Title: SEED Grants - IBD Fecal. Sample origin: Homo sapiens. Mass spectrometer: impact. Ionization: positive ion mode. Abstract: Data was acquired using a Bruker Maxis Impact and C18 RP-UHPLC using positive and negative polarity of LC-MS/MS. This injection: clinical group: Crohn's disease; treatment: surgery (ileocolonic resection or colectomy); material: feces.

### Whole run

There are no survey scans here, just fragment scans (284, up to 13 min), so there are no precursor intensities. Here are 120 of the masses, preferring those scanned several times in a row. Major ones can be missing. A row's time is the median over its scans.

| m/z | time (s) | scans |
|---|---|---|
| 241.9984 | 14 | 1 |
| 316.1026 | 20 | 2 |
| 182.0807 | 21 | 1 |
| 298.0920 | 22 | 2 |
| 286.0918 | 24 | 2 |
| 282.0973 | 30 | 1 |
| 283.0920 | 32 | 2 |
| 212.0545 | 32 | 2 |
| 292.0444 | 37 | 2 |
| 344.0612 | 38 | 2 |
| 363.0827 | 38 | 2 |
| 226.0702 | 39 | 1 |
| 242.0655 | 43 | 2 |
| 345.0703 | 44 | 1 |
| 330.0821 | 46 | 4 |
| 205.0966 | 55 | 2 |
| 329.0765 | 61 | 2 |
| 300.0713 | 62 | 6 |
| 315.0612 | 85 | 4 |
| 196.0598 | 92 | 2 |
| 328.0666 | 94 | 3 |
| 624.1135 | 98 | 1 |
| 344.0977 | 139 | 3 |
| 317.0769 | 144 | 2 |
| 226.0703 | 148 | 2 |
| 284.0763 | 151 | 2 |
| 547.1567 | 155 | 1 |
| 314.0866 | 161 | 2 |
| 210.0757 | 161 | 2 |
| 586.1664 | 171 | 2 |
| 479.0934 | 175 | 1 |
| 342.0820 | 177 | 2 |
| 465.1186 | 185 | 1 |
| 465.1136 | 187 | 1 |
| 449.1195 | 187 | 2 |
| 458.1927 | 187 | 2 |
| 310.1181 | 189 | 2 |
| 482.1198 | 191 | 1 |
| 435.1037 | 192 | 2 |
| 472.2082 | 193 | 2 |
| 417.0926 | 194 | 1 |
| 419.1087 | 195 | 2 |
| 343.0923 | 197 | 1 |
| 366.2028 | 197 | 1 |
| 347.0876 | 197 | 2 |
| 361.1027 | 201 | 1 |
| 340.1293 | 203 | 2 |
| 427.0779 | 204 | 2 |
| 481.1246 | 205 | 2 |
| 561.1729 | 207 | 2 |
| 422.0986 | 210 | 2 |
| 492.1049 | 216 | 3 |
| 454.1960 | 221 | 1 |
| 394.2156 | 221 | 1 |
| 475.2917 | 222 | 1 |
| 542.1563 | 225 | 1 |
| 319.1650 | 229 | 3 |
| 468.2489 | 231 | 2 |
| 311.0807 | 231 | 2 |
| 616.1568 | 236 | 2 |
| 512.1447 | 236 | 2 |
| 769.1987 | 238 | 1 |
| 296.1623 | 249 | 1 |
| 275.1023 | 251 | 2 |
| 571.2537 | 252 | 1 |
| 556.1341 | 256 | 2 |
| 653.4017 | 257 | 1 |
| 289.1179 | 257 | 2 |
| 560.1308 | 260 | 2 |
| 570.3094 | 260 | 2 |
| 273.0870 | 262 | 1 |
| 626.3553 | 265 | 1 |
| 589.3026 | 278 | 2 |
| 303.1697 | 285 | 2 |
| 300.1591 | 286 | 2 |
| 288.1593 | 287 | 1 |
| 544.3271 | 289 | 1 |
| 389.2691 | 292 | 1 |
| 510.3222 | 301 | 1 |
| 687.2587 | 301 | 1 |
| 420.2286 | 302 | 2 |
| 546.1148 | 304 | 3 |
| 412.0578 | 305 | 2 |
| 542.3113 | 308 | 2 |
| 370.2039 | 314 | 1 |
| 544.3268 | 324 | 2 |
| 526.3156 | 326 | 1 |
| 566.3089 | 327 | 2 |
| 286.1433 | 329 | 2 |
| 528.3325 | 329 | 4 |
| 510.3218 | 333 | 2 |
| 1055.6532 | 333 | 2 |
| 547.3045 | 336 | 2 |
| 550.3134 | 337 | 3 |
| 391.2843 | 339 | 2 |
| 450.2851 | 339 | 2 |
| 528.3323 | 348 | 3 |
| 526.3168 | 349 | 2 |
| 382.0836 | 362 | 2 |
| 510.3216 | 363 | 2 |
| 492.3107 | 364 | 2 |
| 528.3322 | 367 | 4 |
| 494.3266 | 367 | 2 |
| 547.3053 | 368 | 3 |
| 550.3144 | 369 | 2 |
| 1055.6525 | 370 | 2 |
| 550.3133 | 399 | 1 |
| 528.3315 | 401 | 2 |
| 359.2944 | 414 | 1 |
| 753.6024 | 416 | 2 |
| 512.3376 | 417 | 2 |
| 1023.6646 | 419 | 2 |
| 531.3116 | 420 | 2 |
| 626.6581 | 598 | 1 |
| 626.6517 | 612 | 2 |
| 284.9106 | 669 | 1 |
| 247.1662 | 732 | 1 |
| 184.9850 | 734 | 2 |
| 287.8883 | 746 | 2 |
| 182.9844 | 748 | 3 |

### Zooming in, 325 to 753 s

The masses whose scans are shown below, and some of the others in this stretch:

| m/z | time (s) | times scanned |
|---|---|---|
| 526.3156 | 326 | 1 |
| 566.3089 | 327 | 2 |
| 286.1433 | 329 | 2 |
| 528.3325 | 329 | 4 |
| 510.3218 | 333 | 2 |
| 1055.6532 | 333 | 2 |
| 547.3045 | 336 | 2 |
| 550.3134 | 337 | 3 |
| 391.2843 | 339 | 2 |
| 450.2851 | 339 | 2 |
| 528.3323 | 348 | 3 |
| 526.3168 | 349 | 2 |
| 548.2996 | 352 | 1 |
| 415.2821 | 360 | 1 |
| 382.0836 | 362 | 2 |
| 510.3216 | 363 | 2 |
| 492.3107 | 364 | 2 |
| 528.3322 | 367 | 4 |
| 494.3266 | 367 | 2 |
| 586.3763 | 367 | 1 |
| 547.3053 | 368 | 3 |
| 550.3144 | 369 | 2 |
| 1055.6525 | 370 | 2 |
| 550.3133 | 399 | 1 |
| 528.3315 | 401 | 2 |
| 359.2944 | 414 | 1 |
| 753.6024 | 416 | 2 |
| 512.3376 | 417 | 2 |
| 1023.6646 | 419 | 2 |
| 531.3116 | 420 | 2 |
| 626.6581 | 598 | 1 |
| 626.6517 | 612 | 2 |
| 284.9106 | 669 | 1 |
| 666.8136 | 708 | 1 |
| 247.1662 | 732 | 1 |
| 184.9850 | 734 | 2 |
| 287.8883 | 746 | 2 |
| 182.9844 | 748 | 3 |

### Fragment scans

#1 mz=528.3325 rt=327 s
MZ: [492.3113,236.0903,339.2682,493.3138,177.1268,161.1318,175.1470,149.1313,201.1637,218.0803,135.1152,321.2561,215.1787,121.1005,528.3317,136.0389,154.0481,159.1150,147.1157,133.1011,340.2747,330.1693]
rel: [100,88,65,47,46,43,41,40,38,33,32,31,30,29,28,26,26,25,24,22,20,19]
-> Tentatively CC(CCC(=O)Nc1ccc(O)c(C(=O)O)c1)C1CCC2C3C(O)CC4CC(O)CCC4(C)C3CCC12C or a related isomer (C31H45NO6, [M+H]+).
Peak formulas, by exact mass:
- 528.3317 = C31H46NO6+ (precursor)
- 492.3113 = C31H42NO4+
- 340.2747 = C24H36O+•
- 339.2682 = C24H35O+
- 330.1693 = C19H24NO4+
- 321.2561 = C24H33+
- 236.0903 = C12H14NO4+
- 218.0803 = C12H12NO3+
- 215.1787 = C16H23+
- 201.1637 = C15H21+
- 177.1268 = C12H17O+
- 175.1470 = C13H19+
- 161.1318 = C12H17+
- 149.1313 = C11H17+
- 147.1157 = C11H15+
- 136.0389 = C7H6NO2+
- 133.1011 = C10H13+
- 121.1005 = C9H13+
Ranked candidates for C31H45NO6 [M+H]+:
- CC(CCC(=O)Nc1ccc(O)c(C(=O)O)c1)C1CCC2C3C(O)CC4CC(O)CCC4(C)C3CCC12C (38%)
- not listed (62%)

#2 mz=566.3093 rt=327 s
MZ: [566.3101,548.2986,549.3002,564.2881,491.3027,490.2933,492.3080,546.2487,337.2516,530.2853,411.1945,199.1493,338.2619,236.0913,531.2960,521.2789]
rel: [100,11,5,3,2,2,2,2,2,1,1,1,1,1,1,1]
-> Neutral losses: H2O to 548.2986, 2 H2O to 530.2853, C2H2O3 to 492.3080. No confident formula. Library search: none.

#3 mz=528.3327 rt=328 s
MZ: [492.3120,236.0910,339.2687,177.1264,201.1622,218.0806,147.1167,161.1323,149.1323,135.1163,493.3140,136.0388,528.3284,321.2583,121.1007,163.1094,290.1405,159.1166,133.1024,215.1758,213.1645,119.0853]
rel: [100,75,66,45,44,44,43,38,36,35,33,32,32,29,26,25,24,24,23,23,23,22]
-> Composition C31H46NO6+; not identified further.
Peak formulas, by exact mass:
- 528.3284 = C31H46NO6+ (precursor)
- 236.0910 = C12H14NO4+
- 218.0806 = C12H12NO3+
- 201.1622 = C15H21+
- 177.1264 = C12H17O+
- 161.1323 = C12H17+
- 159.1166 = C12H15+
- 149.1323 = C11H17+
- 147.1167 = C11H15+
- 136.0388 = C7H6NO2+
- 135.1163 = C10H15+
- 121.1007 = C9H13+
- 119.0853 = C9H11+

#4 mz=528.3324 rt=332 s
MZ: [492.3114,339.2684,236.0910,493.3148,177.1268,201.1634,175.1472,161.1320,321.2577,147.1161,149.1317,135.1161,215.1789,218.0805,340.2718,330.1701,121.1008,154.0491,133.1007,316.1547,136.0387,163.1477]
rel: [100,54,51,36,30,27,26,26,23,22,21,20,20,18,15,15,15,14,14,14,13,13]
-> Composition C31H46NO6+; not identified further.
Peak formulas, by exact mass:
- 339.2684 = C24H35O+
- 330.1701 = C19H24NO4+
- 321.2577 = C24H33+
- 236.0910 = C12H14NO4+
- 218.0805 = C12H12NO3+
- 215.1789 = C16H23+
- 201.1634 = C15H21+
- 177.1268 = C12H17O+
- 175.1472 = C13H19+
- 163.1477 = C12H19+
- 161.1320 = C12H17+
- 154.0491 = C7H8NO3+
- 149.1317 = C11H17+
- 147.1161 = C11H15+
- 136.0387 = C7H6NO2+
- 135.1161 = C10H15+
- 133.1007 = C10H13+
- 121.1008 = C9H13+

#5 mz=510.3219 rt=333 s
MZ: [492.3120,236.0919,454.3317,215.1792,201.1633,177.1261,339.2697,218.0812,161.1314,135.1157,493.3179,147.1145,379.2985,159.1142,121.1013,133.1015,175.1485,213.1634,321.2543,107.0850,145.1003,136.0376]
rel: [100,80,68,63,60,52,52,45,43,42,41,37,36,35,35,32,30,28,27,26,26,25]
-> Appears at about the same time as scan 1, and together they fit one molecule, C31H45NO6, as [M+H]+ there and [M+H-H2O]+ here. So this ion is probably C31H44NO5+.
Peak formulas, by exact mass:
- 454.3317 = C29H44NO3+
- 379.2985 = C27H39O+
- 236.0919 = C12H14NO4+
- 218.0812 = C12H12NO3+
- 215.1792 = C16H23+
- 213.1634 = C16H21+
- 201.1633 = C15H21+
- 177.1261 = C12H17O+
- 161.1314 = C12H17+
- 145.1003 = C11H13+
- 135.1157 = C10H15+
- 133.1015 = C10H13+
- 121.1013 = C9H13+
- 107.0850 = C8H11+

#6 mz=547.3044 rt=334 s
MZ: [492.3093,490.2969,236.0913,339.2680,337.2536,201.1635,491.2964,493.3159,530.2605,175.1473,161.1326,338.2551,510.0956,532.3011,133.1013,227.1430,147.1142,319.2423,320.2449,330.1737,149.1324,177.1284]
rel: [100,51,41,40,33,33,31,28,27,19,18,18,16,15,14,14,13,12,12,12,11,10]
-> Fragments with one fitting formula: 161.1326 C12H17+, 149.1324 C11H17+, 133.1013 C10H13+. No confident formula. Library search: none.

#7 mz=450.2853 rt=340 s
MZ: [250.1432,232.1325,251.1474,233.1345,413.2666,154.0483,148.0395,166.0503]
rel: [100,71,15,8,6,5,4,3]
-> Best ion formula, uncertain: C25H40NO6+. This scan alone may not settle the call.
Peak formulas, by exact mass:
- 250.1432 = C14H20NO3+
- 232.1325 = C14H18NO2+
- 154.0483 = C7H8NO3+
- 148.0395 = C8H6NO2+

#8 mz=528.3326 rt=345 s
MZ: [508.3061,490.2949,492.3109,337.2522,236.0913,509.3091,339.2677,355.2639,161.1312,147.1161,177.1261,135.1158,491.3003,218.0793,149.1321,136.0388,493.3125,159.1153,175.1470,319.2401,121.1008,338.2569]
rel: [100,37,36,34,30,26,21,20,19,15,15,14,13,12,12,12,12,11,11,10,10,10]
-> C31H46NO6+; most likely C31H45NO6 as [M+H]+. No structure assigned.
Peak formulas, by exact mass:
- 492.3109 = C31H42NO4+
- 339.2677 = C24H35O+
- 337.2522 = C24H33O+
- 319.2401 = C24H31+
- 236.0913 = C12H14NO4+
- 218.0793 = C12H12NO3+
- 177.1261 = C12H17O+
- 175.1470 = C13H19+
- 161.1312 = C12H17+
- 159.1153 = C12H15+
- 149.1321 = C11H17+
- 147.1161 = C11H15+
- 136.0388 = C7H6NO2+
- 135.1158 = C10H15+
- 121.1008 = C9H13+
Ranked candidates for C31H45NO6 [M+H]+:
- CC(CCC(=O)Nc1ccc(O)c(C(=O)O)c1)C1CCC2C3C(O)CC4CC(O)CCC4(C)C3CCC12C (16%)
- CC(CCC(=O)Nc1ccc(O)c(C(=O)O)c1)C1CCC2C3CC(O)C4CC(O)CCC4(C)C3CCC12C (in silico) (3%)
- not listed (81%)

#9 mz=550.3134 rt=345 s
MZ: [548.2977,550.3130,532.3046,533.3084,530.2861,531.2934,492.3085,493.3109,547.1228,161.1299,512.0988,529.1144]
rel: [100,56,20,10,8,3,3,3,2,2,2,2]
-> Composition C31H45NNaO6+; not identified further. This scan alone may not settle the call.

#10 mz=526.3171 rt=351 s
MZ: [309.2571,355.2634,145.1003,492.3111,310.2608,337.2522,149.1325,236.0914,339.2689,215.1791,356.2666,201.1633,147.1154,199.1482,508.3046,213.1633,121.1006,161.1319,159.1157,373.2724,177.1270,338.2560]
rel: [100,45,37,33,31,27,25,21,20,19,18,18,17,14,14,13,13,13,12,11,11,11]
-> Neutral losses: H2O to 508.3046. Fragments with one fitting formula: 161.1319 C12H17+, 159.1157 C12H15+, 149.1325 C11H17+, 145.1003 C11H13+, 121.1006 C9H13+. No confident formula. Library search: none.

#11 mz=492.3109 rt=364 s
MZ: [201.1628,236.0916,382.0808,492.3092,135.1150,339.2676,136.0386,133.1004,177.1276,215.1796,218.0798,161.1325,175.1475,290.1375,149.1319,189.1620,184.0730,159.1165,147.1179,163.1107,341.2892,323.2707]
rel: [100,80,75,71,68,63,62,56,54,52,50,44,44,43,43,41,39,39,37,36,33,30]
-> Fragments with one fitting formula: 161.1325 C12H17+, 159.1165 C12H15+, 149.1319 C11H17+, 133.1004 C10H13+. No confident formula. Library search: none.

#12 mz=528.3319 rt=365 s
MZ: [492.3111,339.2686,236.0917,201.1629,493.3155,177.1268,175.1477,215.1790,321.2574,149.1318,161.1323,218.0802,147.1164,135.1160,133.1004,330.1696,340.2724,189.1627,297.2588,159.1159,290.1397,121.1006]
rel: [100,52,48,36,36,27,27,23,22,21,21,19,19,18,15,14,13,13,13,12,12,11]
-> Tentatively CC(CCC(=O)Nc1ccc(O)c(C(=O)O)c1)C1CCC2C3C(O)CC4CC(O)CCC4(C)C3CCC12C or a related isomer (C31H45NO6, [M+H]+). Likely class: Steroids and steroid derivatives.
Peak formulas, by exact mass:
- 492.3111 = C31H42NO4+
- 330.1696 = C19H24NO4+
- 321.2574 = C24H33+
- 236.0917 = C12H14NO4+
- 218.0802 = C12H12NO3+
- 215.1790 = C16H23+
- 201.1629 = C15H21+
- 189.1627 = C14H21+
- 177.1268 = C12H17O+
- 175.1477 = C13H19+
- 161.1323 = C12H17+
- 159.1159 = C12H15+
- 149.1318 = C11H17+
- 147.1164 = C11H15+
- 135.1160 = C10H15+
- 133.1004 = C10H13+
- 121.1006 = C9H13+
Ranked candidates for C31H45NO6 [M+H]+:
- CC(CCC(=O)Nc1ccc(O)c(C(=O)O)c1)C1CCC2C3C(O)CC4CC(O)CCC4(C)C3CCC12C (38%)
- not listed (62%)

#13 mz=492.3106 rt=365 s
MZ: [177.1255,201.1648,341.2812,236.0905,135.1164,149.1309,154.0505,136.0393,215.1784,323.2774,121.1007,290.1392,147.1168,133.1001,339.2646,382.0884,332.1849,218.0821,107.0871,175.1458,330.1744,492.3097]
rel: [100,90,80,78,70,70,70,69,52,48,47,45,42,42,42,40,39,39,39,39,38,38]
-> Comes out with scan 12, and together they fit one molecule, C31H45NO6, as [M+H]+ there and [M+H-2H2O]+ here. Going by this scan only: Fragments with one fitting formula: 147.1168 C11H15+, 135.1164 C10H15+, 133.1001 C10H13+, 121.1007 C9H13+. No confident formula. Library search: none.

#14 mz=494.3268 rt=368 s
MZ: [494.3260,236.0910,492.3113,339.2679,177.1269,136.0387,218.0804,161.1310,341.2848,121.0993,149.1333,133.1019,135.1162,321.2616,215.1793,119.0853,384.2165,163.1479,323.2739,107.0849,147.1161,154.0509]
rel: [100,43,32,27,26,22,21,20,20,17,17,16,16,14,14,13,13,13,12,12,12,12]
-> Fragments with one fitting formula: 163.1479 C12H19+, 147.1161 C11H15+, 135.1162 C10H15+, 119.0853 C9H11+, 107.0849 C8H11+. No confident formula. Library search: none. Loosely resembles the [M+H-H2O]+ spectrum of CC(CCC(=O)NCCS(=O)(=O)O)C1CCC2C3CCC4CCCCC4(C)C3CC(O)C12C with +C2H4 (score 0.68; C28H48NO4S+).

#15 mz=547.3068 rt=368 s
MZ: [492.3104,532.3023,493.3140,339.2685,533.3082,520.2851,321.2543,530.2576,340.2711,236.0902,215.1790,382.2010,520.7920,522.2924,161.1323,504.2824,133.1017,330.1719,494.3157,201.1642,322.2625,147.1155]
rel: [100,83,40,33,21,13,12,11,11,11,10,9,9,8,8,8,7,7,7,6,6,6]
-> Fragments with one fitting formula: 161.1323 C12H17+, 147.1155 C11H15+. No confident formula. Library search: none.

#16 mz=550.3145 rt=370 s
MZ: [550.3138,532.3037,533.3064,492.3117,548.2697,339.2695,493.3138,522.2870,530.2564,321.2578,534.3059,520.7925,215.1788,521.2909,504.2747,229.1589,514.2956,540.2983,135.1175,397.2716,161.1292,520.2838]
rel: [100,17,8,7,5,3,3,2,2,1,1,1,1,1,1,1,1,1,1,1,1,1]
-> Elutes with scan 12, and the two masses fit one molecule, C31H45NO6, as [M+H]+ there and [M+Na]+ here. That would make the ion C31H45NNaO6+.

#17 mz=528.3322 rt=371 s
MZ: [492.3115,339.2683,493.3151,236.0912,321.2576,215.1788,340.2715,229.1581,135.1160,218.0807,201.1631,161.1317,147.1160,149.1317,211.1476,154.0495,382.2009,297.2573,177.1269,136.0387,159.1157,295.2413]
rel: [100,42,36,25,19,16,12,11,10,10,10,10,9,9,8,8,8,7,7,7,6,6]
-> C31H46NO6+; most likely C31H45NO6 as [M+H]+. No structure assigned.
Peak formulas, by exact mass:
- 382.2009 = C23H28NO4+
- 339.2683 = C24H35O+
- 321.2576 = C24H33+
- 297.2573 = C22H33+
- 295.2413 = C22H31+
- 236.0912 = C12H14NO4+
- 229.1581 = C16H21O+
- 218.0807 = C12H12NO3+
- 215.1788 = C16H23+
- 211.1476 = C16H19+
- 201.1631 = C15H21+
- 177.1269 = C12H17O+
- 161.1317 = C12H17+
- 159.1157 = C12H15+
- 154.0495 = C7H8NO3+
- 149.1317 = C11H17+
- 147.1160 = C11H15+
- 136.0387 = C7H6NO2+
- 135.1160 = C10H15+
Ranked candidates for C31H45NO6 [M+H]+:
- CC(CCC(=O)Nc1ccc(O)c(C(=O)O)c1)C1CCC2C3CCC4CC(O)CCC4(C)C3CC(O)C12C (in silico) (18%)
- CC(CCC(=O)Nc1ccc(O)c(C(=O)O)c1)C1CCC2C3C(O)CC4CC(O)CCC4(C)C3CCC12C (6%)
- not listed (76%)

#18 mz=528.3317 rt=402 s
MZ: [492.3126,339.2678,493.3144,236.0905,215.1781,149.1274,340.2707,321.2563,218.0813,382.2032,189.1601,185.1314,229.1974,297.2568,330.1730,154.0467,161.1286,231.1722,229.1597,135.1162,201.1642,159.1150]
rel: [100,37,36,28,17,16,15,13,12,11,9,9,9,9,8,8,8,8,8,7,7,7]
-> C31H46NO6+; most likely C31H45NO6 as [M+H]+. No structure assigned.
Peak formulas, by exact mass:
- 339.2678 = C24H35O+
- 321.2563 = C24H33+
- 297.2568 = C22H33+
- 236.0905 = C12H14NO4+
- 218.0813 = C12H12NO3+
- 215.1781 = C16H23+
- 185.1314 = C14H17+
- 135.1162 = C10H15+
Ranked candidates for C31H45NO6 [M+H]+:
- CC(CCC(=O)Nc1ccc(O)c(C(=O)O)c1)C1CCC2C3CCC4CC(O)CCC4(C)C3CC(O)C12C (in silico) (18%)
- CC(CCC(=O)Nc1ccc(O)c(C(=O)O)c1)C1CCC2C3C(O)CC4CC(O)CCC4(C)C3CCC12C (6%)
- not listed (76%)

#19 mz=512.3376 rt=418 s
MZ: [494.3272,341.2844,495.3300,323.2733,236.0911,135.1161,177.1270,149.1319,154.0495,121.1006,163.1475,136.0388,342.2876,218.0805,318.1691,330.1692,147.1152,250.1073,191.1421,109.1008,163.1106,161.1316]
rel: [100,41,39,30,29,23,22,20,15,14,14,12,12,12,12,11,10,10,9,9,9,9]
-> C31H46NO5+; most likely C31H45NO5 as [M+H]+. No structure assigned.
Peak formulas, by exact mass:
- 330.1692 = C19H24NO4+
- 323.2733 = C24H35+
- 318.1691 = C18H24NO4+
- 250.1073 = C13H16NO4+
- 236.0911 = C12H14NO4+
- 218.0805 = C12H12NO3+
- 191.1421 = C13H19O+
- 177.1270 = C12H17O+
- 163.1475 = C12H19+
- 163.1106 = C11H15O+
- 161.1316 = C12H17+
- 154.0495 = C7H8NO3+
- 149.1319 = C11H17+
- 136.0388 = C7H6NO2+
- 135.1161 = C10H15+
- 121.1006 = C9H13+
- 109.1008 = C8H13+
Ranked candidates for C31H45NO5 [M+H]+:
- CC(CCC(=O)Nc1ccc(O)c(C(=O)O)c1)C1CCC2C3CCC4CC(O)CCC4(C)C3CCC12C (in silico) (20%)
- CC(CCC(=O)Nc1ccc(O)c(C(=O)O)c1)C1CCC2C3C(O)CC4CCCCC4(C)C3CCC12C (5%)
- not listed (75%)

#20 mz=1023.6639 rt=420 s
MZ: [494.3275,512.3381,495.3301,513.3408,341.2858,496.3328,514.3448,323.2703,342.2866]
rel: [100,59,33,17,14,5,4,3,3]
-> Appears at about the same time as scan 19, and together they fit one molecule, C31H45NO5, as [M+H]+ there and [2M+H]+ here. So this ion is probably C62H91N2O10+.
Peak formulas, by exact mass:
- 512.3381 = C34H44N2O2+•
- 494.3275 = C34H42N2O+•

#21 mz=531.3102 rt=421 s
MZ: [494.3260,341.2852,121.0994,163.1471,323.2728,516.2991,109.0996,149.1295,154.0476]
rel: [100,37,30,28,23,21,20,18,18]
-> Composition C26H47N2O7S+; not identified further. Much of the strong signal is not assigned to this ion.

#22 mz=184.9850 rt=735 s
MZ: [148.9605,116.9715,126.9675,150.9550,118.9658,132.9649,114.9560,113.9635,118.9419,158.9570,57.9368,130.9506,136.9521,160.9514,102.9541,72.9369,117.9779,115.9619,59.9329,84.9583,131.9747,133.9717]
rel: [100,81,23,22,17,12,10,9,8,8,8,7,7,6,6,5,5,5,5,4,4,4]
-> Reads as inorganic or metal-containing ion.

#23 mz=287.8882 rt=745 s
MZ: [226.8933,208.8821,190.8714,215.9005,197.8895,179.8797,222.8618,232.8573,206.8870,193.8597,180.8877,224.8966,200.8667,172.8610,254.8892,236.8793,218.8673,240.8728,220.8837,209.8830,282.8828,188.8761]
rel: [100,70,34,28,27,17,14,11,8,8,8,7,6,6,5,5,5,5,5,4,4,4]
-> Reads as inorganic or metal-containing ion.

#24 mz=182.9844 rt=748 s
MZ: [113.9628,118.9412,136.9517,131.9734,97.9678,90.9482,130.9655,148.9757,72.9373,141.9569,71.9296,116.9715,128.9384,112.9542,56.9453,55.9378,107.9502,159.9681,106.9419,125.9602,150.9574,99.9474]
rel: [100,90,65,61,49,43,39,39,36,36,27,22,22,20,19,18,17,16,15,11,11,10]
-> Reads as inorganic or metal-containing ion.

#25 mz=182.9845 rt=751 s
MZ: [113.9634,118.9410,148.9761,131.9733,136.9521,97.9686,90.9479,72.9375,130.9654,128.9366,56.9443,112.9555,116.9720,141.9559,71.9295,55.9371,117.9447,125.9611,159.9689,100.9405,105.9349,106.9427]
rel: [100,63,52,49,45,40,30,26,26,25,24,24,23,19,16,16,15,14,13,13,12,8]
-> Reads as inorganic or metal-containing ion.

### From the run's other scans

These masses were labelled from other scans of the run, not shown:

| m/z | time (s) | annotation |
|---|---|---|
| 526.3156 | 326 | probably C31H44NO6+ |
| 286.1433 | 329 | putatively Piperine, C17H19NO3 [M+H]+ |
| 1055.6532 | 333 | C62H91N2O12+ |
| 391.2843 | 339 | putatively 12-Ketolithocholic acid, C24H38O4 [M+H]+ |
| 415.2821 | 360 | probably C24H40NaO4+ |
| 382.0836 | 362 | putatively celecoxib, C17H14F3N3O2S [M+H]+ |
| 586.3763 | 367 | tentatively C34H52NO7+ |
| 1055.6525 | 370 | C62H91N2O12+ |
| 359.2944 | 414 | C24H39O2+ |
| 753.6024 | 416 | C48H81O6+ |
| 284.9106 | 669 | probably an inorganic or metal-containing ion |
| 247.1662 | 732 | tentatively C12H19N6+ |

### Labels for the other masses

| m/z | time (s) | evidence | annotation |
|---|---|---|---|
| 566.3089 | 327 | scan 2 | unlabelled |
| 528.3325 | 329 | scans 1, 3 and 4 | tentatively CC(CCC(=O)Nc1ccc(O)c(C(=O)O)c1)C1CCC2C3C(O)CC4CC(O)CCC4(C)C3CCC12C or an isomer, C31H45NO6 [M+H]+ |
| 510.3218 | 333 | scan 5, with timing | probably [M+H-H2O]+ of the molecule that gives 528.3325 (C31H45NO6) |
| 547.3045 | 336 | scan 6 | unlabelled |
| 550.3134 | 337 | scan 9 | probably C31H45NNaO6+ |
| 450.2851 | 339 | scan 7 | tentatively C25H40NO6+ |
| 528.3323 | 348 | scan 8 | probably C31H45NO6 [M+H]+ |
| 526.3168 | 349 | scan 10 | unlabelled |
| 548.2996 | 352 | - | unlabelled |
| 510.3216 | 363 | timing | probably [M+H-H2O]+ of the molecule that gives 528.3322 (C31H45NO6) |
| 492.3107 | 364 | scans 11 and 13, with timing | probably [M+H-2H2O]+ of the molecule that gives 528.3322 (C31H45NO6) |
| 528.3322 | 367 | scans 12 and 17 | tentatively CC(CCC(=O)Nc1ccc(O)c(C(=O)O)c1)C1CCC2C3C(O)CC4CC(O)CCC4(C)C3CCC12C or an isomer, C31H45NO6 [M+H]+ |
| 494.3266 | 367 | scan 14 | unlabelled |
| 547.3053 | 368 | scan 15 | unlabelled |
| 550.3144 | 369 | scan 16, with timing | probably [M+Na]+ of the molecule that gives 528.3322 (C31H45NO6) |
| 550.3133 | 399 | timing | probably [M+Na]+ of the molecule that gives 528.3315 (C31H45NO6) |
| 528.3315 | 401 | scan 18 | probably C31H45NO6 [M+H]+ |
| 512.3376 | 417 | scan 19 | probably C31H45NO5 [M+H]+ |
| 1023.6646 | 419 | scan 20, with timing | probably [2M+H]+ of the molecule that gives 512.3376 (C31H45NO5) |
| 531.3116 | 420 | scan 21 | probably C26H47N2O7S+ (the spectrum may be mixed) |
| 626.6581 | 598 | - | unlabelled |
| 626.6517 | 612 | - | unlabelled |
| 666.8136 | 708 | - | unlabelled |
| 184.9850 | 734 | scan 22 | probably an inorganic or metal-containing ion |
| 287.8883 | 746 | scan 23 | probably an inorganic or metal-containing ion |
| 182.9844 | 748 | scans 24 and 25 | probably an inorganic or metal-containing ion |

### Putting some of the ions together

- At 329 s, 2 masses probably come from one molecule, tentatively CC(CCC(=O)Nc1ccc(O)c(C(=O)O)c1)C1CCC2C3C(O)CC4CC(O)CCC4(C)C3CCC12C or an isomer (C31H45NO6): 528.3325 [M+H]+ and 510.3218 [M+H-H2O]+.
- At 367 s, 4 masses probably come from one molecule, tentatively CC(CCC(=O)Nc1ccc(O)c(C(=O)O)c1)C1CCC2C3C(O)CC4CC(O)CCC4(C)C3CCC12C or an isomer (C31H45NO6): 528.3322 [M+H]+, 550.3144 [M+Na]+, 510.3216 [M+H-H2O]+ and 492.3107 [M+H-2H2O]+.
- At 401 s, 2 masses probably come from one molecule, C31H45NO6: 528.3315 [M+H]+ and 550.3133 [M+Na]+.
- At 417 s, 2 masses probably come from one molecule, C31H45NO5: 512.3376 [M+H]+ and 1023.6646 [2M+H]+.